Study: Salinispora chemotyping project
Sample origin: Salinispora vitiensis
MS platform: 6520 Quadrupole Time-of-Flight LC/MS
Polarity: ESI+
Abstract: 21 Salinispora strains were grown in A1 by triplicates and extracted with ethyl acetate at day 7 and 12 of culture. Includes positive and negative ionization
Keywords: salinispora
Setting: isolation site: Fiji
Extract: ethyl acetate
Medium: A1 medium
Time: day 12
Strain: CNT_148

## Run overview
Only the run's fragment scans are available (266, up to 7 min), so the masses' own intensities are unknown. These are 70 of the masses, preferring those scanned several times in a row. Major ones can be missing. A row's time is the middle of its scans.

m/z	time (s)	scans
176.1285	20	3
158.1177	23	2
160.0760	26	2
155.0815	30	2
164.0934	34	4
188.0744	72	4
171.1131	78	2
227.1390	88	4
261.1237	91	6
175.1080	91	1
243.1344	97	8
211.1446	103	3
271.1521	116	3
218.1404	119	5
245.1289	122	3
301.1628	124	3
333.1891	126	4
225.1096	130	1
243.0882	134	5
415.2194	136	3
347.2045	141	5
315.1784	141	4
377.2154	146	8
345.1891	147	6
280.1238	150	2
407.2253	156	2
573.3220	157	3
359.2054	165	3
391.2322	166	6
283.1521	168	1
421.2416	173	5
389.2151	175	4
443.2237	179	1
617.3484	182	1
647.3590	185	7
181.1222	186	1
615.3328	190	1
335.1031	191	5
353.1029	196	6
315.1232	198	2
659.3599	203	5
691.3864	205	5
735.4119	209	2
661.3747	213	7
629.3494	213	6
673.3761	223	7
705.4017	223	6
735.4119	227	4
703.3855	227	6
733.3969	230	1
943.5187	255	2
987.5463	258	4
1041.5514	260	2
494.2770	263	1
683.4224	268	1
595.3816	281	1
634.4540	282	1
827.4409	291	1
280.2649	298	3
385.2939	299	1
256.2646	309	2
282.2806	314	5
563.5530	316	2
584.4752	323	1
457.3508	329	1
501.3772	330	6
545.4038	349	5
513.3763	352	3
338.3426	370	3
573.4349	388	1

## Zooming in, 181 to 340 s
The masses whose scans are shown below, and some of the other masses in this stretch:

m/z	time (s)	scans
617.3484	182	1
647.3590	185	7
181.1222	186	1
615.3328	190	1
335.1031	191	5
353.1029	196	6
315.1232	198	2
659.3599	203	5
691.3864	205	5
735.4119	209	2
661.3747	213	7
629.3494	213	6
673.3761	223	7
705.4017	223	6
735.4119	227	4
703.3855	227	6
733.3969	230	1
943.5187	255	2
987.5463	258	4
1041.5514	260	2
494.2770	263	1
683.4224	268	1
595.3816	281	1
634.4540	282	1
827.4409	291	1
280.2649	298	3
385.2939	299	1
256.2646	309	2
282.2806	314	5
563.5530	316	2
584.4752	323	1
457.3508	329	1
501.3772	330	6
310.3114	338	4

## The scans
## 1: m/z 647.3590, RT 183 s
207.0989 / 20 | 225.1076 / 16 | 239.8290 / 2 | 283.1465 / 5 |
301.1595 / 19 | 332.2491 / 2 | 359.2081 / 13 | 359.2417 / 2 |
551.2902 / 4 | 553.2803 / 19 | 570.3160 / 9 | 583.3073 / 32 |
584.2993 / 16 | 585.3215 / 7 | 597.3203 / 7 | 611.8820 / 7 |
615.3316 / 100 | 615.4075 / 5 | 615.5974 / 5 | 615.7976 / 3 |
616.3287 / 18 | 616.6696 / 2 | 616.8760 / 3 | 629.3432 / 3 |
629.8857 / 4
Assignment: Tentative composition C40H47N4O4+. This scan alone may not settle the call.
Fragment ions:
- 207.0989: C10H13N3O2+•
- 283.1465: C22H19+
- 301.1595: C22H21O+
- 359.2081: C19H27N4O3+
- 551.2902: C35H39N2O4+ loss of C5H8N2
- 583.3073: C38H39N4O2+
- 584.2993: C39H40N2O3+•
- 585.3215: C38H41N4O2+ loss of C2H6O2
- 597.3203: C39H41N4O2+
- 615.3316: C39H43N4O3+ loss of CH4O

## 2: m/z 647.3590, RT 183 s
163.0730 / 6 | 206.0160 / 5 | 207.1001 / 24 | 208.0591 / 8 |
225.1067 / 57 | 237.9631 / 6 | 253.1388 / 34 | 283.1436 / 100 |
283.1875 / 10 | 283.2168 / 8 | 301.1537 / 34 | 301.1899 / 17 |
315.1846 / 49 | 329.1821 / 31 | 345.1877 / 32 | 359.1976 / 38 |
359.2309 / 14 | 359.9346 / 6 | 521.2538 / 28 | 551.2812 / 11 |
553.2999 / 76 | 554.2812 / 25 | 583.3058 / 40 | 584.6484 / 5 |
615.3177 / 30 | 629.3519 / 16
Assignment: Likely formula C40H46N4O4 ([M+H]+, ion C40H47N4O4+). This scan alone may not settle the call.
Fragment ions:
- 208.0591: C10H10NO4+
- 283.1436: C17H19N2O2+
- 283.1875: C14H25N3O3+•
- 283.2168: C19H27N2+
- 301.1537: C17H21N2O3+
- 301.1899: C18H25N2O2+
- 315.1846: C22H23N2+
- 359.2309: C21H31N2O3+
- 551.2812: C37H35N4O+
- 553.2999: C39H39NO2+•
- 554.2812: C37H36N3O2+
- 583.3058: C38H39N4O2+
- 629.3519: C40H45N4O3+ loss of H2O
Structure candidates for C40H46N4O4 [M+H]+, most likely first:
- 15% CCC12C=CCN3CCC4(c5ccccc5NC45OC4(CC)CC67CC(C(=O)OC)=C8Nc9ccccc9C8(CCN6C4C5C1)C7O)C32
- 3% CCC12CC34CC(C(=O)OC)=C5Nc6ccccc6C56CCN3C1C1CC3(C(C)O)CCCN5CCC7(c8ccccc8N(C64)C17O2)C53 (in silico)
- 82% not listed

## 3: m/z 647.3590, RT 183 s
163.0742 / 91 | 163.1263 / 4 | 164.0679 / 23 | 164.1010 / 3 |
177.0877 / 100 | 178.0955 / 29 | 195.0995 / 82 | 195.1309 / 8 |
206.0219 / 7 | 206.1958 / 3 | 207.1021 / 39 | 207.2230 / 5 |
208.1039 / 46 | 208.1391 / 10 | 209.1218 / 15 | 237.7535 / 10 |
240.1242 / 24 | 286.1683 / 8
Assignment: Tentative composition C40H47N4O4+. This scan alone may not settle the call.
Fragment ions:
- 163.0742: C10H11O2+
- 164.0679: C7H8N4O+•
- 177.0877: C6H13N2O4+
- 195.0995: C9H13N3O2+•
- 207.1021: C12H15O3+
- 240.1242: C12H18NO4+
Structure candidates for C40H46N4O4 [M+H]+, most likely first:
- 13% CCC12C=CCN3CCC4(c5ccccc5NC45OC4(CC)CC67CC(C(=O)OC)=C8Nc9ccccc9C8(CCN6C4C5C1)C7O)C32
- 87% not listed

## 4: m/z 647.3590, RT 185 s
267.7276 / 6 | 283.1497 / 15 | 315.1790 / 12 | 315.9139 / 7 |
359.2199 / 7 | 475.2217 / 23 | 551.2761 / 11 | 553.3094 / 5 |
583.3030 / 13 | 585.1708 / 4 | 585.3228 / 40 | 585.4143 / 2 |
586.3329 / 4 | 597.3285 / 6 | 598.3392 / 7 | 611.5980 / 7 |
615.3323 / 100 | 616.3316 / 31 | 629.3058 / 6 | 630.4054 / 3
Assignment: Tentative composition C40H47N4O4+. This scan alone may not settle the call.
Fragment ions:
- 283.1497: C22H19+
- 315.1790: C17H23N4O2+
- 475.2217: C31H29N3O2+•
- 583.3030: C38H39N4O2+
- 585.3228: C38H41N4O2+ loss of C2H6O2
- 615.3323: C39H43N4O3+ loss of CH4O
Structure candidates for C40H46N4O4 [M+H]+, most likely first:
- 15% CCC12C=CCN3CCC4(c5ccccc5NC45OC4(CC)CC67CC(C(=O)OC)=C8Nc9ccccc9C8(CCN6C4C5C1)C7O)C32
- 3% CCC12CC34CC(C(=O)OC)=C5Nc6ccccc6C56CCN3C1C1CC3(C(C)O)CCCN5CCC7(c8ccccc8N(C64)C17O2)C53 (in silico)
- 82% not listed

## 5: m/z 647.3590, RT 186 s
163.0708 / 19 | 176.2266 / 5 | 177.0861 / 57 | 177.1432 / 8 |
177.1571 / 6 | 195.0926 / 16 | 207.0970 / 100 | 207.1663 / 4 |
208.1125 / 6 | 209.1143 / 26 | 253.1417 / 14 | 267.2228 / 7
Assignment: Tentative composition C24H47N12O9+.
Fragment ions:
- 163.0708: C5H11N2O4+
- 177.0861: C6H13N2O4+
- 195.0926: C13H11N2+
- 208.1125: C15H14N+
- 267.2228: C8H27N8O2+
Structure candidates for C24H46N12O9 [M+H]+, most likely first:
- 32% COCN(COC)c1nc(NCOCNc2nc(N(COC)COC)nc(N(COC)COC)n2)nc(N(COC)COC)n1
- 68% not listed

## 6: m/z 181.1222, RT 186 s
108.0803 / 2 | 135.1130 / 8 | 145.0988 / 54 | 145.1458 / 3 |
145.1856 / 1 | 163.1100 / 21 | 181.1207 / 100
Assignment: Ion formula C11H17O2+; adduct and structure open.

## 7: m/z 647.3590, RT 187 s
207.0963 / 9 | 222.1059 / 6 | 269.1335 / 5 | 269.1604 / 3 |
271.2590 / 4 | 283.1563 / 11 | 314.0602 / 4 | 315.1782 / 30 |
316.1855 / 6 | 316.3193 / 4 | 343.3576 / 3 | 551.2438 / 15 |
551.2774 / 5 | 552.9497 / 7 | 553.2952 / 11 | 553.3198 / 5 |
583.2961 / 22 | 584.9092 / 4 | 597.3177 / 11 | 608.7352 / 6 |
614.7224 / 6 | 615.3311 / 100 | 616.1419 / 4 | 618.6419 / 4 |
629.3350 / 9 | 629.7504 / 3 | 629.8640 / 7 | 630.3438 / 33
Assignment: Tentative composition C40H47N4O4+. This scan alone may not settle the call.
Fragment ions:
- 269.1335: C21H17+
- 551.2774: C37H35N4O+
- 553.2952: C37H37N4O+
- 583.2961: C39H39N2O3+
- 597.3177: C39H41N4O2+
- 615.3311: C39H43N4O3+ loss of CH4O
Structure candidates for C40H46N4O4 [M+H]+, most likely first:
- 15% CCC12C=CCN3CCC4(c5ccccc5NC45OC4(CC)CC67CC(C(=O)OC)=C8Nc9ccccc9C8(CCN6C4C5C1)C7O)C32
- 3% CCC12CC34CC(C(=O)OC)=C5Nc6ccccc6C56CCN3C1C1CC3(C(C)O)CCCN5CCC7(c8ccccc8N(C64)C17O2)C53 (in silico)
- 82% not listed

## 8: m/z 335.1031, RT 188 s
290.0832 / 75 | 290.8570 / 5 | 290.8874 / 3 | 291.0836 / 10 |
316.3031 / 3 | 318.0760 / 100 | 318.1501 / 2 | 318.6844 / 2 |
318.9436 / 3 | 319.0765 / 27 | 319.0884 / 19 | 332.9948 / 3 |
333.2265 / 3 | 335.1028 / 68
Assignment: Candidate ion formulas, none certain: C13H21Cl2N4O2+, score 0.21. Losses from the precursor: NH3 to 318.0760.

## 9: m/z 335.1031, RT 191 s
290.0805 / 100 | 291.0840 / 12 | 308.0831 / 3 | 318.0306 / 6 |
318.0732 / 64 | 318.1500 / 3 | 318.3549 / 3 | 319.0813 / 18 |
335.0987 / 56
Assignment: Candidate ion formulas, none certain: C19H15N2O4+, score 0.71; C11H19N4O6S+, score 0.18. Assuming C19H15N2O4+: peaks explained: 318.0732 C19H12NO4+, 290.0805 C18H12NO3+. Losses from the precursor: CH3NO to 290.0805.

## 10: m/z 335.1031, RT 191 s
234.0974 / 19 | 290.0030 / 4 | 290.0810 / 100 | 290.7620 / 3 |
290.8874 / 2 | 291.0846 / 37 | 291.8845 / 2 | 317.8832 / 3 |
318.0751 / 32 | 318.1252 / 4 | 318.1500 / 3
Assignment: Losses from the precursor: NH3 to 318.0751, CH3NO to 290.0810.

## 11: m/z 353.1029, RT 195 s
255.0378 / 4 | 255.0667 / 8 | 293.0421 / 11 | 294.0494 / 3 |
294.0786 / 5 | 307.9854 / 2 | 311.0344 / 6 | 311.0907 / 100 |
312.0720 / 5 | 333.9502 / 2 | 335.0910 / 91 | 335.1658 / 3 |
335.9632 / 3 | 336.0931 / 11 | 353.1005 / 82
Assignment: [M+H]+ of C20H16O6; a weak lead is COc1cccc2c1C(=O)c1c(O)cc3c(c1C2=O)C(=O)CC(C)(O)C3 or something close to it. This scan alone may not settle the call.
Fragment ions:
- 293.0421: C17H9O5+ loss of C3H8O
- 311.0907: C18H15O5+ loss of C2H2O
- 335.0910: C20H15O5+ loss of H2O
- 353.1005: C20H17O6+ precursor
Structure candidates for C20H16O6 [M+H]+, most likely first:
- 39% COc1cccc2c1C(=O)c1c(O)cc3c(c1C2=O)C(=O)CC(C)(O)C3
- 18% CCC1(O)CC(=O)c2c(cc(O)c3c2C(=O)c2cccc(O)c2C3=O)C1
- 43% not listed

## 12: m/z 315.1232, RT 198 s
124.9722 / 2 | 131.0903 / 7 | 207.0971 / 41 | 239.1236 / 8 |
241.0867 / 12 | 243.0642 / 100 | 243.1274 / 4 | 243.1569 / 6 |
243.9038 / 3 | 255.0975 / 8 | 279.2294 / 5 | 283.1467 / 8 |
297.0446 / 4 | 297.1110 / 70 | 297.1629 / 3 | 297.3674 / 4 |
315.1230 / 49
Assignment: Likely formula C18H18O5 ([M+H]+, ion C18H19O5+).
Fragment ions:
- 241.0867: C15H13O3+ loss of C3H6O2
- 243.0642: C14H11O4+ loss of C4H8O
- 297.1110: C18H17O4+ loss of H2O
- 315.1230: C18H19O5+ precursor

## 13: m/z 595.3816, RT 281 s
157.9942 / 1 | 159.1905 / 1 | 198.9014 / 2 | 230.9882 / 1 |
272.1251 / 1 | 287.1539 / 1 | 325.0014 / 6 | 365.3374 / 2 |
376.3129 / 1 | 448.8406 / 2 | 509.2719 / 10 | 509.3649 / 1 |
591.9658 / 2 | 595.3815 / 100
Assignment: Tentatively CCCCCCCCCc1ccc(OCCOCCOCCOCCOCCOCCOCCOCCO)cc1 (C31H56O9, [M+Na]+). This ion alone may not settle the call.
Fragment ions:
- 365.3374: C22H46NaO2+
- 376.3129: C28H40+•
- 509.2719: C25H42NaO9+ loss of C6H14
- 509.3649: C26H53O9+ loss of C5H3Na
- 595.3815: C31H56NaO9+ precursor

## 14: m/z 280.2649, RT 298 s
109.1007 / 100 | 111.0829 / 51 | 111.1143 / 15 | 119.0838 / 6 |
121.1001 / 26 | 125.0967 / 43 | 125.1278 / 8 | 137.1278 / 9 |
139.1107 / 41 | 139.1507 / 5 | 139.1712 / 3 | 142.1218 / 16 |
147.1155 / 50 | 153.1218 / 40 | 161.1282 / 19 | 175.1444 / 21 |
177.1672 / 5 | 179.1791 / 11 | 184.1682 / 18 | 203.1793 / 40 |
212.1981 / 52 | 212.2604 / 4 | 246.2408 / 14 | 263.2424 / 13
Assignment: Ion formula C18H34NO+; adduct and structure open.
Fragment ions:
- 109.1007: C8H13+
- 121.1001: C9H13+
- 125.0967: C8H13O+
- 139.1107: C9H15O+
- 142.1218: C8H16NO+
- 147.1155: C11H15+
- 179.1791: C13H23+
- 184.1682: C11H22NO+ loss of C7H12
- 203.1793: C15H23+

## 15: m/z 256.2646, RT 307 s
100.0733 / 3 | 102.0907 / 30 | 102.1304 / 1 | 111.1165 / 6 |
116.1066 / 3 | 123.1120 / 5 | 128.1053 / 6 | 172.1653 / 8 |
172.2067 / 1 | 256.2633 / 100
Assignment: Likely formula C16H33NO ([M+H]+, ion C16H34NO+).
Fragment ions:
- 102.0907: C5H12NO+
- 111.1165: C8H15+
- 116.1066: C6H14NO+
- 256.2633: C16H34NO+ precursor
Structure candidates for C16H33NO [M+H]+, most likely first:
- 42% N-undecylpentanamide, CCCCCCCCCCCNC(=O)CCCC
- 4% N-(9-methyldecyl)pentanamide, CCCCC(=O)NCCCCCCCCC(C)C
- 3% N,N-dimethyltetradecanamide, CCCCCCCCCCCCCC(=O)N(C)C
- 51% not listed

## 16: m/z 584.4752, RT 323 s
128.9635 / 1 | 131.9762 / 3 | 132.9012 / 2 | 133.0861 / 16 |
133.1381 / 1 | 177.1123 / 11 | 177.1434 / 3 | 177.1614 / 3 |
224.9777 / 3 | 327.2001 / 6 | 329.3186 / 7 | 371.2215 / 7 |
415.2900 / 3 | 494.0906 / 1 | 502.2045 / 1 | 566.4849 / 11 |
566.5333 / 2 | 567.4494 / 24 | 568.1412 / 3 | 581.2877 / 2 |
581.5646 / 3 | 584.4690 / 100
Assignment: [M+NH4]+ of C30H62O9; a weak lead is CCCCCCCCCCCCCCOCCOCCOCCOCCOCCOCCOCCOCCO or something close to it.
Fragment ions:
- 133.0861: C6H13O3+
- 177.1123: C8H17O4+
- 327.2001: C14H31O8+
- 567.4494: C30H63O9+ loss of NH3
- 584.4690: C30H66NO9+ precursor

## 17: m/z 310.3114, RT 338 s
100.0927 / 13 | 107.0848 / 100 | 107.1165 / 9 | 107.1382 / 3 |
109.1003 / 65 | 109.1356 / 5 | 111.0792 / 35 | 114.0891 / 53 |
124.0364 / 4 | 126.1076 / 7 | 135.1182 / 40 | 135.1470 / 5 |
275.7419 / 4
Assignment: Ion formula C20H40NO+; adduct and structure open.
Fragment ions:
- 107.0848: C8H11+
- 109.1003: C8H13+
- 111.0792: C7H11O+

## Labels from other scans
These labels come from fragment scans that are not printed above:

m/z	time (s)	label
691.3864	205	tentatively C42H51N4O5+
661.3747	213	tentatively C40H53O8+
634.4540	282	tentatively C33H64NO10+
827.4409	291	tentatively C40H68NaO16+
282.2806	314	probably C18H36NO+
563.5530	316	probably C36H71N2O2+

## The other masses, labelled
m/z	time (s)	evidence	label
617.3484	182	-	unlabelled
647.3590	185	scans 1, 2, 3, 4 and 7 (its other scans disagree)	probably C40H46N4O4 [M+H]+
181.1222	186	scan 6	probably C11H17O2+
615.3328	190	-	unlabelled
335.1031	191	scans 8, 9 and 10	unlabelled
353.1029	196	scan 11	tentatively COc1cccc2c1C(=O)c1c(O)cc3c(c1C2=O)C(=O)CC(C)(O)C3 or an isomer, C20H16O6 [M+H]+
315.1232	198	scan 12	probably C18H18O5 [M+H]+
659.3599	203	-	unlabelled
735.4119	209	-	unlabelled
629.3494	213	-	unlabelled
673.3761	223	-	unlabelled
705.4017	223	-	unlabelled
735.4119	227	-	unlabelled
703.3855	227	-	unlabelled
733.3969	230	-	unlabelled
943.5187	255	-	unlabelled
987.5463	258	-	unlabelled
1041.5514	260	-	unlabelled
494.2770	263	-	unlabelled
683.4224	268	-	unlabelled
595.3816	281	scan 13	tentatively CCCCCCCCCc1ccc(OCCOCCOCCOCCOCCOCCOCCOCCO)cc1, C31H56O9 [M+Na]+, usually a lab contaminant
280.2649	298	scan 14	C18H34NO+
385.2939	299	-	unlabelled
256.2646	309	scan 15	probably C16H33NO [M+H]+
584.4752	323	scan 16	tentatively CCCCCCCCCCCCCCOCCOCCOCCOCCOCCOCCOCCOCCO or an isomer, C30H62O9 [M+NH4]+, usually a lab contaminant
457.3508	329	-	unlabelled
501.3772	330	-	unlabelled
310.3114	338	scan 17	C20H40NO+